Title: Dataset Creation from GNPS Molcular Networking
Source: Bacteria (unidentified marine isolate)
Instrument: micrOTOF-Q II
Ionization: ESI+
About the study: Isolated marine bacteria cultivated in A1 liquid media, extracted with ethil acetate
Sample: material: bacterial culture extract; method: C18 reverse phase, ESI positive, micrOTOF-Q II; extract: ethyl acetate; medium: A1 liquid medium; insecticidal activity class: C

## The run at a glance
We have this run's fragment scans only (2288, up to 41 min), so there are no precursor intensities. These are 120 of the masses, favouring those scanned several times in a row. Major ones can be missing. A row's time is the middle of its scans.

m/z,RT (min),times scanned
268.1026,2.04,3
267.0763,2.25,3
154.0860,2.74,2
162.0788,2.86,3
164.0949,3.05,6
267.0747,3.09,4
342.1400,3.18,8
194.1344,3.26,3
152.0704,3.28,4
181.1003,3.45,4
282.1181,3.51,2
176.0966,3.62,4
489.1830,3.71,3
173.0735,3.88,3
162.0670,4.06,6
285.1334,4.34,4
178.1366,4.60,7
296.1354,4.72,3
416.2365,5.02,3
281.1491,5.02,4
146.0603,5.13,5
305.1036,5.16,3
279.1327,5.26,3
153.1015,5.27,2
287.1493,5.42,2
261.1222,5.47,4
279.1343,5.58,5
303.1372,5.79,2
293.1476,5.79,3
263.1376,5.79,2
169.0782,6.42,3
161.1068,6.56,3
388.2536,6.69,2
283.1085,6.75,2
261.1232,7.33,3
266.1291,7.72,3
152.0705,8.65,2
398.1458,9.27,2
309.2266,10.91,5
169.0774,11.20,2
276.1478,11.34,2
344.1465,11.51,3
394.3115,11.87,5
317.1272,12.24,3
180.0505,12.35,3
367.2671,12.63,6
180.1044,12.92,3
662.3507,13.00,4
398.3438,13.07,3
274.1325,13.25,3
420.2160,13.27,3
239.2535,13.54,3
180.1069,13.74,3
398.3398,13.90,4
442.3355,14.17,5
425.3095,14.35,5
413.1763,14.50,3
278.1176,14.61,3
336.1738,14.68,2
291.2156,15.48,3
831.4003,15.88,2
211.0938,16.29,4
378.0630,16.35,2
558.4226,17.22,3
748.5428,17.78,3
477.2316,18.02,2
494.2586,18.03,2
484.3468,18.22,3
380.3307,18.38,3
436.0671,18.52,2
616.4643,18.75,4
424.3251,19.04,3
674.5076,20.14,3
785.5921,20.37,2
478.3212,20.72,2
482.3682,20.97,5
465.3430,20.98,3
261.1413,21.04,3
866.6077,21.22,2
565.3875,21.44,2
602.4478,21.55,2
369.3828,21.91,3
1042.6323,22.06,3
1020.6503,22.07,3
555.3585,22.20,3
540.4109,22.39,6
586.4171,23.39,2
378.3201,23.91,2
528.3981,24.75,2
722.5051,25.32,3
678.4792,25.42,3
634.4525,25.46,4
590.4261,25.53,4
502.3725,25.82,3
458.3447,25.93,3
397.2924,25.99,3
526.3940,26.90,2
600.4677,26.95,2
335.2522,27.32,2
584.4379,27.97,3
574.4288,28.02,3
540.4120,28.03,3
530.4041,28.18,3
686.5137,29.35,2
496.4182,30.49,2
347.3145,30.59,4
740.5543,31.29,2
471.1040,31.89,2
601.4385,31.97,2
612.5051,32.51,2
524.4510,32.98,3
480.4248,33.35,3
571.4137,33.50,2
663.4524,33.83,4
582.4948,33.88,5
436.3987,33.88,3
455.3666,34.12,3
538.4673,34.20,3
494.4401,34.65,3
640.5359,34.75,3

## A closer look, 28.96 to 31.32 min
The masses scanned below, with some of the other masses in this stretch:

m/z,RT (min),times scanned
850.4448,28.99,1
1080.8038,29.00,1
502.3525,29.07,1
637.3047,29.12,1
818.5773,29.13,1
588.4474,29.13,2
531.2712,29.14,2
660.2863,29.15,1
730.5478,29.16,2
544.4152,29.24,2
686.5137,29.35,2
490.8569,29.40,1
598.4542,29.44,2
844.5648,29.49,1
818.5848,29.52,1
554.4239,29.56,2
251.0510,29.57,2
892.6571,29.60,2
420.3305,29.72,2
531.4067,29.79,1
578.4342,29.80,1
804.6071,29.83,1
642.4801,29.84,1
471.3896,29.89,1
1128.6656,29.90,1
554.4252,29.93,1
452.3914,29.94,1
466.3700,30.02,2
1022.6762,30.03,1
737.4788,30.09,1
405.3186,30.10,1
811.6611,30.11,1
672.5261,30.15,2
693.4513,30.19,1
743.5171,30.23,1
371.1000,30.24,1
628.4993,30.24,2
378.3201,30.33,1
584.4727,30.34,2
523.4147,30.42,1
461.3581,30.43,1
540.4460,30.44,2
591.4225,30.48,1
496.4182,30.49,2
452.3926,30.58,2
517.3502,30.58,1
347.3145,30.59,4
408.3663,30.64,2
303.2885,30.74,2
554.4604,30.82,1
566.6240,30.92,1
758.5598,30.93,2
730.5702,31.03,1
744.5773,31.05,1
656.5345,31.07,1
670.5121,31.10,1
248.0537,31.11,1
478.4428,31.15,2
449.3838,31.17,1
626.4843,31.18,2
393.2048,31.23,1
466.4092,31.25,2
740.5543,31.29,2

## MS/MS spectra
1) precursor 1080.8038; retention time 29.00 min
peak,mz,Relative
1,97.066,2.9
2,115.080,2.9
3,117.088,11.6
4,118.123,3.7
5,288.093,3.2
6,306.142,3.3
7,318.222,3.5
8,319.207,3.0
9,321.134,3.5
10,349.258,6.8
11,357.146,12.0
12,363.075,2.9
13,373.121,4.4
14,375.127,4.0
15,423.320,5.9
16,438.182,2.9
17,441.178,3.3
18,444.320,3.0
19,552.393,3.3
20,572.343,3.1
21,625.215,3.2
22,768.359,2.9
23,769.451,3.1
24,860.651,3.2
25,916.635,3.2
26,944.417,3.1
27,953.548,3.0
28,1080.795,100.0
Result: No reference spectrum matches. No confident formula. By mass alone: 118.123 C6H16NO+, 97.066 C6H9O+.

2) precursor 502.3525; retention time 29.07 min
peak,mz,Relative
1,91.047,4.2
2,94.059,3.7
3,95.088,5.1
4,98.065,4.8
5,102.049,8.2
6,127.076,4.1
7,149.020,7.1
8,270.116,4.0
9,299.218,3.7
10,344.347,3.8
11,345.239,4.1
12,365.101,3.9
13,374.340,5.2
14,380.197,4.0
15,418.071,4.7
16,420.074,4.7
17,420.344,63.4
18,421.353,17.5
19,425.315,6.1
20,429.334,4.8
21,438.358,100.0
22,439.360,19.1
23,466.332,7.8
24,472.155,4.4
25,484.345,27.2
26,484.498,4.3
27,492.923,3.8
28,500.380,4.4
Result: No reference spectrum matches. Candidate ion formulas, none certain: C30H48NO5+, score 0.87. Under C30H48NO5+: assigned ions: 484.345 C30H46NO4+, 466.332 C30H44NO3+, 429.334 C28H45O3+, 420.344 C26H46NO3+, 374.340 C25H44NO+, 345.239 C22H33O3+, 127.076 C7H11O2+.

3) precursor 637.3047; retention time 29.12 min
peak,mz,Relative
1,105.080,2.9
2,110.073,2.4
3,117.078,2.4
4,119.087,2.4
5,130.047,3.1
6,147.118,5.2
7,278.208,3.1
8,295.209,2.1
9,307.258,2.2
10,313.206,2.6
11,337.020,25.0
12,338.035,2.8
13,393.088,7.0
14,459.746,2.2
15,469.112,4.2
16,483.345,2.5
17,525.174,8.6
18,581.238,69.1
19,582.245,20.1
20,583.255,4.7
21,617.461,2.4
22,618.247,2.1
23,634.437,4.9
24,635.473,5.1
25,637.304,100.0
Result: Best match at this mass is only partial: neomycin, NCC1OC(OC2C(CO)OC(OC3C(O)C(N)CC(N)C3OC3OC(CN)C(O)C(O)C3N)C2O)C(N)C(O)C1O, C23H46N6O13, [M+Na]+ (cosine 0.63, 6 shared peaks). No confident formula. Precursor loses C4H8 to 581.238.

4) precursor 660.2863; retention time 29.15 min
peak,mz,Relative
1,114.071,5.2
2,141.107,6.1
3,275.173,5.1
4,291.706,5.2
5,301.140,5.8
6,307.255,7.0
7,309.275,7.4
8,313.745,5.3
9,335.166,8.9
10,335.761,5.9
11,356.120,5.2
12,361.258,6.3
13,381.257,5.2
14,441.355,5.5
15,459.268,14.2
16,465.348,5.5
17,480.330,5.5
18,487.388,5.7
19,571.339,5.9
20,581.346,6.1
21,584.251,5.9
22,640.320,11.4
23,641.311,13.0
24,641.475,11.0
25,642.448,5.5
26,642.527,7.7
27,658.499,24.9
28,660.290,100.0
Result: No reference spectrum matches. No confident formula.

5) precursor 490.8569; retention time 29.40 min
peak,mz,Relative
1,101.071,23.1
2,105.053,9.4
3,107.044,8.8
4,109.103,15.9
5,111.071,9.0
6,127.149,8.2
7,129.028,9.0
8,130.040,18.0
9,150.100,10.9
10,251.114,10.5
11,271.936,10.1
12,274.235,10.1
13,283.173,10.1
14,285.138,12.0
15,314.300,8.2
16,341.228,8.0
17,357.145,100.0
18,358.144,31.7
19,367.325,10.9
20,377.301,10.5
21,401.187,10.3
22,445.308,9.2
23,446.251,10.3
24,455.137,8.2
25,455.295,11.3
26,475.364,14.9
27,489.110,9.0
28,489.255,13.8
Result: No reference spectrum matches. No confident formula. By mass alone: 127.149 C9H19+, 105.053 C4H9O3+, 101.071 C4H9N2O+.

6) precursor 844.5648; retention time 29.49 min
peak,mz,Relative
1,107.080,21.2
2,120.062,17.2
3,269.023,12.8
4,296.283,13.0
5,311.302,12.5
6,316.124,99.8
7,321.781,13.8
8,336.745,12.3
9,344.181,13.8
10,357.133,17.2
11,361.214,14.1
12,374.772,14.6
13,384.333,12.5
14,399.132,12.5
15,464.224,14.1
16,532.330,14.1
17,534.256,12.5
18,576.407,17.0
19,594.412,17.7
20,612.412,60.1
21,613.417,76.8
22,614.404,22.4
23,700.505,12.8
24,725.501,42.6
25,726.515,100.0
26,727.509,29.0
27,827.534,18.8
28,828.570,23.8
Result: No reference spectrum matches. No confident formula. Precursor loses NH3 to 827.534. By mass alone: 107.080 C3H11N2O2+.

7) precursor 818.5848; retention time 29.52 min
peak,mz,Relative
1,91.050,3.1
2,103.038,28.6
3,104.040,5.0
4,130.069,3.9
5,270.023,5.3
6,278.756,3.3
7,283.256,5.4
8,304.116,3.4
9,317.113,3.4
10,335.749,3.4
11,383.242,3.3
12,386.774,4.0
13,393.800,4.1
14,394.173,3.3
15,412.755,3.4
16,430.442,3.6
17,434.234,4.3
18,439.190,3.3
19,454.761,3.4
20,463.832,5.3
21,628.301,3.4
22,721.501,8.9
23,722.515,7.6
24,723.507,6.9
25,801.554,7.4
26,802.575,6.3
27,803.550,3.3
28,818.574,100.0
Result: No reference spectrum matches. No confident formula. Precursor loses NH3 to 801.554. By mass alone: 103.038 C4H7O3+.

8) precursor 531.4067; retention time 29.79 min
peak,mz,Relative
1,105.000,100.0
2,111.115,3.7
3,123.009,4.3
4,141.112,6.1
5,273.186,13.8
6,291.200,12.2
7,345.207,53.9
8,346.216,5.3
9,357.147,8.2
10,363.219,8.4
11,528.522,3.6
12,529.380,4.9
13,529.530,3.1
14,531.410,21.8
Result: Level 3: C30H58O5S | [M+H]+ | C(CC(=O)OCCCCCCCCCCCC)SCCC(=O)OCCCCCCC(O)CCCCC or isomer Chain isomers are possible.
Peaks: m/z 105.000 C3H5O2S+ | m/z 111.115 C8H15+ | m/z 291.200 C15H31O3S+ | m/z 345.207 C18H33O4S+ | m/z 363.219 C18H35O5S+ | m/z 531.410 C30H59O5S+ precursor

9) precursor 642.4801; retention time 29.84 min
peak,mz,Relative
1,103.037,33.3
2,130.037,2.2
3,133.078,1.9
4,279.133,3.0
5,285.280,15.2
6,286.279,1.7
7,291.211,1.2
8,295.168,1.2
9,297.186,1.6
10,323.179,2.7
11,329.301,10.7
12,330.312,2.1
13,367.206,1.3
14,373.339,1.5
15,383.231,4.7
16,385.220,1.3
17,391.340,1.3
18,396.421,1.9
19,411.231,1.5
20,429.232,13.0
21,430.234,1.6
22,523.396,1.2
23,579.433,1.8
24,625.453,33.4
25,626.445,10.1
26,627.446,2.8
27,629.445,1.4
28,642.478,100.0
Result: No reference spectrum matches. No confident formula. Precursor loses NH3 to 625.453. By mass alone: 103.037 C4H7O3+.

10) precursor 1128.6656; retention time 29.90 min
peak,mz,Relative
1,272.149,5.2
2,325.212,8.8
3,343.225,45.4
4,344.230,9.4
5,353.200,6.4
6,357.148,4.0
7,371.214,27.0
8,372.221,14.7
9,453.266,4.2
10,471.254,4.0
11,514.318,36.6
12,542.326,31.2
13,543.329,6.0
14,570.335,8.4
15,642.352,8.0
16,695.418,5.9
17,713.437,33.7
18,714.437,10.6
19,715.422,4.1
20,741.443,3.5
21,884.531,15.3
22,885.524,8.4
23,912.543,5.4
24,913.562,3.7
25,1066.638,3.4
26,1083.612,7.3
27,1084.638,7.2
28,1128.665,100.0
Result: Likely formula C54H90N6O18 ([M+NH4]+, ion C54H94N7O18+).
Peaks: m/z 1084.638 C52H90N7O17+ (C2H4O lost) | m/z 1128.665 C54H94N7O18+ precursor
Chance of each structure for C54H90N6O18 [M+NH4]+: valinomycin, CC1OC(=O)C(C(C)C)N=C(O)C(C(C)C)OC(=O)C(C(C)C)N=C(O)C(C)OC(=O)C(C(C)C)N=C(O)C(C(C)C)OC(=O)C(C(C)C)N=C(O)C(C)OC(=O)C(C(C)C)N=C(O)C(C(C)C)OC(=O)C(C(C)C)N=C1O: 0.25 | CC1OC(=O)C(C(C)C)NC(=O)C(C(C)C)NC(=O)C(C(C)C)OC(=O)C(C)OC(=O)C(C(C)C)NC(=O)C(C(C)C)OC(=O)C(C(C)C)NC(=O)C(C)OC(=O)C(C(C)C)NC(=O)C(C(C)C)OC(=O)C(C(C)C)NC1=O: 0.10 | other: 0.65

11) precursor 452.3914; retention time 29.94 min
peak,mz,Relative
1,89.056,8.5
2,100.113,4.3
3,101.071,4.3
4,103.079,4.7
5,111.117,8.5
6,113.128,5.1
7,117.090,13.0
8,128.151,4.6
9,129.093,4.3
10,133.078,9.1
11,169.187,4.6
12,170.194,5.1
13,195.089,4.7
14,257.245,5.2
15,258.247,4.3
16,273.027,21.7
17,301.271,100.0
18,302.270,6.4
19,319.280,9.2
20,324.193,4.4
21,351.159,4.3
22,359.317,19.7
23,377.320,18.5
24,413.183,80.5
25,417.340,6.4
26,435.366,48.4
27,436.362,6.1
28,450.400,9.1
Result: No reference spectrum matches. No confident formula. Precursor loses NH3 to 435.366. By mass alone: 111.117 C8H15+.

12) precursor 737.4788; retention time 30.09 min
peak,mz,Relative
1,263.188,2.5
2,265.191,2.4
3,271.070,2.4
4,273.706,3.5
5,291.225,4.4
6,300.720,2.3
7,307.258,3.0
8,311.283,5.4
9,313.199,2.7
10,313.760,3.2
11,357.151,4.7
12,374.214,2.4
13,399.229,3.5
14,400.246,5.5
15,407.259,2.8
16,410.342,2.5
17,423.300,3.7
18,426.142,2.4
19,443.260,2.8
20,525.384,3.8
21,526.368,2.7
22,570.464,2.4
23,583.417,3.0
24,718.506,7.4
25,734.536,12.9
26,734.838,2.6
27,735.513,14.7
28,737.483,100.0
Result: Ion formula probably C36H74KO12+. This ion alone may not settle the call.

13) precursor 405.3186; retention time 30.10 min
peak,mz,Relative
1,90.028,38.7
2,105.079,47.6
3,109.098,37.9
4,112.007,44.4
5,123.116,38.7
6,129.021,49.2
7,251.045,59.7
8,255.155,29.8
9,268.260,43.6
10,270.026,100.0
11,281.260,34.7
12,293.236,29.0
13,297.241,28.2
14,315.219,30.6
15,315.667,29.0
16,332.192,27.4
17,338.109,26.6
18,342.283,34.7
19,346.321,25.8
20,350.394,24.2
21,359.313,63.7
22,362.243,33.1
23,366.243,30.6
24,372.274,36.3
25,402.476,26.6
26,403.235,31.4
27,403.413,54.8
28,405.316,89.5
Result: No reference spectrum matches. No confident formula. Precursor loses CH2O2 to 359.313.

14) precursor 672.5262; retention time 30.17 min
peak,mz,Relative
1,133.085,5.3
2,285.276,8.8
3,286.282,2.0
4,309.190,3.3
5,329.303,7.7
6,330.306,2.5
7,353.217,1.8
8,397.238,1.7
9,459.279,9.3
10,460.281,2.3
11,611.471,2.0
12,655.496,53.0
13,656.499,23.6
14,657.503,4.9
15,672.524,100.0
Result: Tentatively CCCCCCCCCCCCCCOCCOCCOCCOCCOCCOCCOCCOCCOCCOCCO or a related isomer (C34H70O11, [M+NH4]+).
Peaks: m/z 133.085 C6H13O3+ | m/z 285.276 C18H37O2+ | m/z 309.190 C14H29O7+ | m/z 329.303 C20H41O3+ | m/z 459.279 C20H43O11+ | m/z 655.496 C34H71O11+ (NH3 lost) | m/z 672.524 C34H74NO11+ precursor

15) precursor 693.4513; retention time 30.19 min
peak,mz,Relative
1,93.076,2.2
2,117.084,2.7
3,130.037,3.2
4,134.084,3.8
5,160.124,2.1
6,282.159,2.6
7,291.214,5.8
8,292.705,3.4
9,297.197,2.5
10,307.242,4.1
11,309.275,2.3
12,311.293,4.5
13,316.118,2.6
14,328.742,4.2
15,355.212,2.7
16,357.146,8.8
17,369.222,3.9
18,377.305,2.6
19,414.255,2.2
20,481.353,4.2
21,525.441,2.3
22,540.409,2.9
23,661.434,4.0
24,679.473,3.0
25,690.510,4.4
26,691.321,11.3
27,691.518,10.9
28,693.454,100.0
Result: Comes out with scan 14, and the two masses fit one molecule, C34H70O11, as [M+NH4]+ there and [M+K]+ here. That would make the ion C34H70KO11+.

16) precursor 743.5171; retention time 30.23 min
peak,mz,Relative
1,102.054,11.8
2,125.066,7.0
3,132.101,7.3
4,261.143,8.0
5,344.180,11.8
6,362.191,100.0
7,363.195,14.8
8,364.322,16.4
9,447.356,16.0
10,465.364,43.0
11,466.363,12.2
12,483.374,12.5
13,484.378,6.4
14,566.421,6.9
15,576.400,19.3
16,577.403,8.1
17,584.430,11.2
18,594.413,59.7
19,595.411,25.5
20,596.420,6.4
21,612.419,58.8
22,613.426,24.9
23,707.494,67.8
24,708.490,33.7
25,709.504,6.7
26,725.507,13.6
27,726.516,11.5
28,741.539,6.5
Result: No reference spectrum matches. Candidate ion formulas, none certain: C43H71N2O8+, score 0.18. Precursor loses H2O to 725.507, 2 H2O to 707.494. By mass alone: 102.054 C4H8NO2+.

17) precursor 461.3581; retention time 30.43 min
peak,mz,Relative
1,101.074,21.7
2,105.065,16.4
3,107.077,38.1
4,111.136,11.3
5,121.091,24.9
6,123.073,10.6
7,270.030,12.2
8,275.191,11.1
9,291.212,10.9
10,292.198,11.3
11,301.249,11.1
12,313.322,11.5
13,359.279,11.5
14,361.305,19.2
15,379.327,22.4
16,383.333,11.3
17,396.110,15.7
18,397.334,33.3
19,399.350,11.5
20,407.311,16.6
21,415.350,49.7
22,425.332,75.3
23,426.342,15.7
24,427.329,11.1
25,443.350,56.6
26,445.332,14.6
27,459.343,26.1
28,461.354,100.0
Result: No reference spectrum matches. No confident formula. Precursor loses 2 H2O to 425.332, CH2O2 to 415.350.

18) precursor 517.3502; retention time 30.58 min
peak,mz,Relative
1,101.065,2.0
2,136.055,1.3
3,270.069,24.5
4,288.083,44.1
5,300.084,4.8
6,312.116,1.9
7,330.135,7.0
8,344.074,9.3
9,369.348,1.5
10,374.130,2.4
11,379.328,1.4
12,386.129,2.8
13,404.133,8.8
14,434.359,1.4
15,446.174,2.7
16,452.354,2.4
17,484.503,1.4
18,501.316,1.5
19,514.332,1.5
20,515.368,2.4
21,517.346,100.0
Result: Ion formula probably C26H54KO7+. This ion alone may not settle the call.

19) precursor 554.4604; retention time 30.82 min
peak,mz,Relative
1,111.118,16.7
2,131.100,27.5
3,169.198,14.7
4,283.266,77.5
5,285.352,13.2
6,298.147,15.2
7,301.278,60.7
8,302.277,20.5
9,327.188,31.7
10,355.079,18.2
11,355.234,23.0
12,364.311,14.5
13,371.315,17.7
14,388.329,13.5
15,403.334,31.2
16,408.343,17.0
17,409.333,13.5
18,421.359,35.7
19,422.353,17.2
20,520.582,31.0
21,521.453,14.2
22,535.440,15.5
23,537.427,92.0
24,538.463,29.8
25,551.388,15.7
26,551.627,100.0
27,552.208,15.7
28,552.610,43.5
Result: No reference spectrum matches. No confident formula. Precursor loses NH3 to 537.427. By mass alone: 111.118 C8H15+.

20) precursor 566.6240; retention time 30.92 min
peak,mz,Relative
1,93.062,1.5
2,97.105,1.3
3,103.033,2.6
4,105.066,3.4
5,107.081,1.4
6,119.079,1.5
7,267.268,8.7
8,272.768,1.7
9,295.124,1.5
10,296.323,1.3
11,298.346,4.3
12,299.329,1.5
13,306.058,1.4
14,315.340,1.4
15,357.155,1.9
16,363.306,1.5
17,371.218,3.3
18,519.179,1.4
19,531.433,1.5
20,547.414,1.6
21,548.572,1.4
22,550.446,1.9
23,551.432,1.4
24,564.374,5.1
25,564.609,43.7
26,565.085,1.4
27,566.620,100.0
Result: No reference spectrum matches. Candidate ion formulas, none certain: C38H80NO+, score 0.29.

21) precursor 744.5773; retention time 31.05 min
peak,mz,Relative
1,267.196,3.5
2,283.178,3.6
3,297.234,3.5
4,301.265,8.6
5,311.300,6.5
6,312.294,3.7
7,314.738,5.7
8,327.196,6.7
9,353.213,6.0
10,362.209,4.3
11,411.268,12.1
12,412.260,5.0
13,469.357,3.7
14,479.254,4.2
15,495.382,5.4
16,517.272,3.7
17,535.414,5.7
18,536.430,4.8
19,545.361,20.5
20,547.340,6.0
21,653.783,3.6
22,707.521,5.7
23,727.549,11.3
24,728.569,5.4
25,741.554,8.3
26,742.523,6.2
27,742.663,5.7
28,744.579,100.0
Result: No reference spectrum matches. Candidate ion formulas, none certain: C40H78N3O9+, score 0.09. Precursor loses NH3 to 727.549.

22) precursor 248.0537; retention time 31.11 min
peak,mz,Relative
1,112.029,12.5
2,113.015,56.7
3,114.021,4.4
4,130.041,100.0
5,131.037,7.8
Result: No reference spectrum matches. Candidate ion formulas, none certain: C5H15NO8P+, score 0.35.

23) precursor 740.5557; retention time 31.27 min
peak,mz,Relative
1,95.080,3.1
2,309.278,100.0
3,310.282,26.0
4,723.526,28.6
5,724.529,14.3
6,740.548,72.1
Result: Likely formula C38H74O12 ([M+NH4]+, ion C38H78NO12+).
Peaks: m/z 309.278 C20H37O2+ | m/z 723.526 C38H75O12+ (NH3 lost) | m/z 740.548 C38H78NO12+ precursor
Chance of each structure for C38H74O12 [M+NH4]+: CCCCCCCCC=CCCCCCCCC(=O)OCCOCCOCCOCCOCCOCCOCCOCCOCCOCCO (in silico): 0.19 | other: 0.81

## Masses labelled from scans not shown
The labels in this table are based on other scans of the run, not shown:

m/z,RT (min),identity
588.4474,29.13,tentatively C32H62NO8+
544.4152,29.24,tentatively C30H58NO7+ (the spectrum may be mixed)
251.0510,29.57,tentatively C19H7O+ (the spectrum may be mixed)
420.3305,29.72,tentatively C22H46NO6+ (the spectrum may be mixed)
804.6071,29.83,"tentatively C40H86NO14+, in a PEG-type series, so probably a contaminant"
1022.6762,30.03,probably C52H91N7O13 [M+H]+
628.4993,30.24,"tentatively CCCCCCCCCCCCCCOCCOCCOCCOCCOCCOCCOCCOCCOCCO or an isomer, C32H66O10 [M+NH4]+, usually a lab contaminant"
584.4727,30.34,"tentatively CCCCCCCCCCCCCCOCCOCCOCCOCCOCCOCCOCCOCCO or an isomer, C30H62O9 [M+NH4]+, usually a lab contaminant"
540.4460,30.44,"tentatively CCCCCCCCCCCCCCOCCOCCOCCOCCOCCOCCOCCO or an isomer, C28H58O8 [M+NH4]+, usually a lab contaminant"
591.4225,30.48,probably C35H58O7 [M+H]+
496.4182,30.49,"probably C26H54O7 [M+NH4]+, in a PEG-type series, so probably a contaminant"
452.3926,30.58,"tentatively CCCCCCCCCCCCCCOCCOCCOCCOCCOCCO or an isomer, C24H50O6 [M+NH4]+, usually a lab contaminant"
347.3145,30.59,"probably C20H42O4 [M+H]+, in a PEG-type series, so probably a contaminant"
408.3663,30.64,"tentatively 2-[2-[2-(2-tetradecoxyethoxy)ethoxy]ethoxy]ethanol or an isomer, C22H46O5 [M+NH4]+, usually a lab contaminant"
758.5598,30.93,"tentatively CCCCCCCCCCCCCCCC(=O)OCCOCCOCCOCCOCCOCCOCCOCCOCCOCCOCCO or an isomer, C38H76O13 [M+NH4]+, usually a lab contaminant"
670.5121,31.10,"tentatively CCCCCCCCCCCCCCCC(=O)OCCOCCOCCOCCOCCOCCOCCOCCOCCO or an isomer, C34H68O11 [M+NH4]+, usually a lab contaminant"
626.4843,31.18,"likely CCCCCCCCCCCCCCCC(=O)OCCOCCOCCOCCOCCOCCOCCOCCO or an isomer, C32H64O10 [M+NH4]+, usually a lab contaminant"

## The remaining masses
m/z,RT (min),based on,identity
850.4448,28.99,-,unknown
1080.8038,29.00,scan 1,unknown
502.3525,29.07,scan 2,unknown
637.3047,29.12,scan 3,unknown
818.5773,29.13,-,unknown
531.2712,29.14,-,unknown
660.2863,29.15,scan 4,unknown
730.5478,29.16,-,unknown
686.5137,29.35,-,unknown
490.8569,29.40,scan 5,unknown
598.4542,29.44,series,"likely a PEG-type polymer or detergent, one of a series 44.026 Da apart in neutral mass"
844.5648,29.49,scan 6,unknown
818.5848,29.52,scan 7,unknown
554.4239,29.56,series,"likely a PEG-type polymer or detergent, one of a series 44.026 Da apart in neutral mass"
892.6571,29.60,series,"likely a PEG-type polymer or detergent, one of a series 44.026 Da apart in neutral mass"
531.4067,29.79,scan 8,"tentatively CCCCCCCCCCCCOC(=O)CCSCCC(=O)OCCCCCCC(O)CCCCC or an isomer, C30H58O5S [M+H]+, usually a lab contaminant"
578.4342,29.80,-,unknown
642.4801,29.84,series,"likely a PEG-type polymer or detergent, one of a series 44.026 Da apart in neutral mass"
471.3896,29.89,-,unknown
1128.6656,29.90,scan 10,probably C54H90N6O18 [M+NH4]+
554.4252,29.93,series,"likely a PEG-type polymer or detergent, one of a series 44.026 Da apart in neutral mass"
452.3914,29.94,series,"likely a PEG-type polymer or detergent, one of a series 44.026 Da apart in neutral mass"
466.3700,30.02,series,"likely a PEG-type polymer or detergent, one of a series 44.026 Da apart in neutral mass"
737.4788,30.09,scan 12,tentatively C36H74KO12+
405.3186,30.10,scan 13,unknown
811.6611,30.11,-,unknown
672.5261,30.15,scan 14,"tentatively CCCCCCCCCCCCCCOCCOCCOCCOCCOCCOCCOCCOCCOCCOCCO or an isomer, C34H70O11 [M+NH4]+, usually a lab contaminant"
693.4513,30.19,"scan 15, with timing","probably [M+K]+ of the molecule that gives 672.5261 (C34H70O11), usually a lab contaminant"
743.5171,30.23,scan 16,unknown
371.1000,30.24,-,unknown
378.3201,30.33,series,"likely a PEG-type polymer or detergent, one of a series 44.026 Da apart in neutral mass"
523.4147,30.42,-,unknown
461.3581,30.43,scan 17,unknown
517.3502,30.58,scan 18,tentatively C26H54KO7+
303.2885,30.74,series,"likely a PEG-type polymer or detergent, one of a series 44.026 Da apart in neutral mass"
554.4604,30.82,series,"likely a PEG-type polymer or detergent, one of a series 44.026 Da apart in neutral mass"
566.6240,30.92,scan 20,unknown
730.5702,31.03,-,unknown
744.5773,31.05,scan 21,unknown
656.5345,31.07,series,"likely a PEG-type polymer or detergent, one of a series 44.026 Da apart in neutral mass"
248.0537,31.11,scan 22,unknown
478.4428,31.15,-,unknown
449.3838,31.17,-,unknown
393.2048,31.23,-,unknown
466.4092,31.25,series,"likely a PEG-type polymer or detergent, one of a series 44.026 Da apart in neutral mass"
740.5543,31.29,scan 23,probably C38H74O12 [M+NH4]+

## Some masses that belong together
- At 30.15 min, 2 masses probably come from one molecule, tentatively CCCCCCCCCCCCCCOCCOCCOCCOCCOCCOCCOCCOCCOCCOCCO or an isomer (C34H70O11), usually a lab contaminant: 672.5261 [M+NH4]+ and 693.4513 [M+K]+.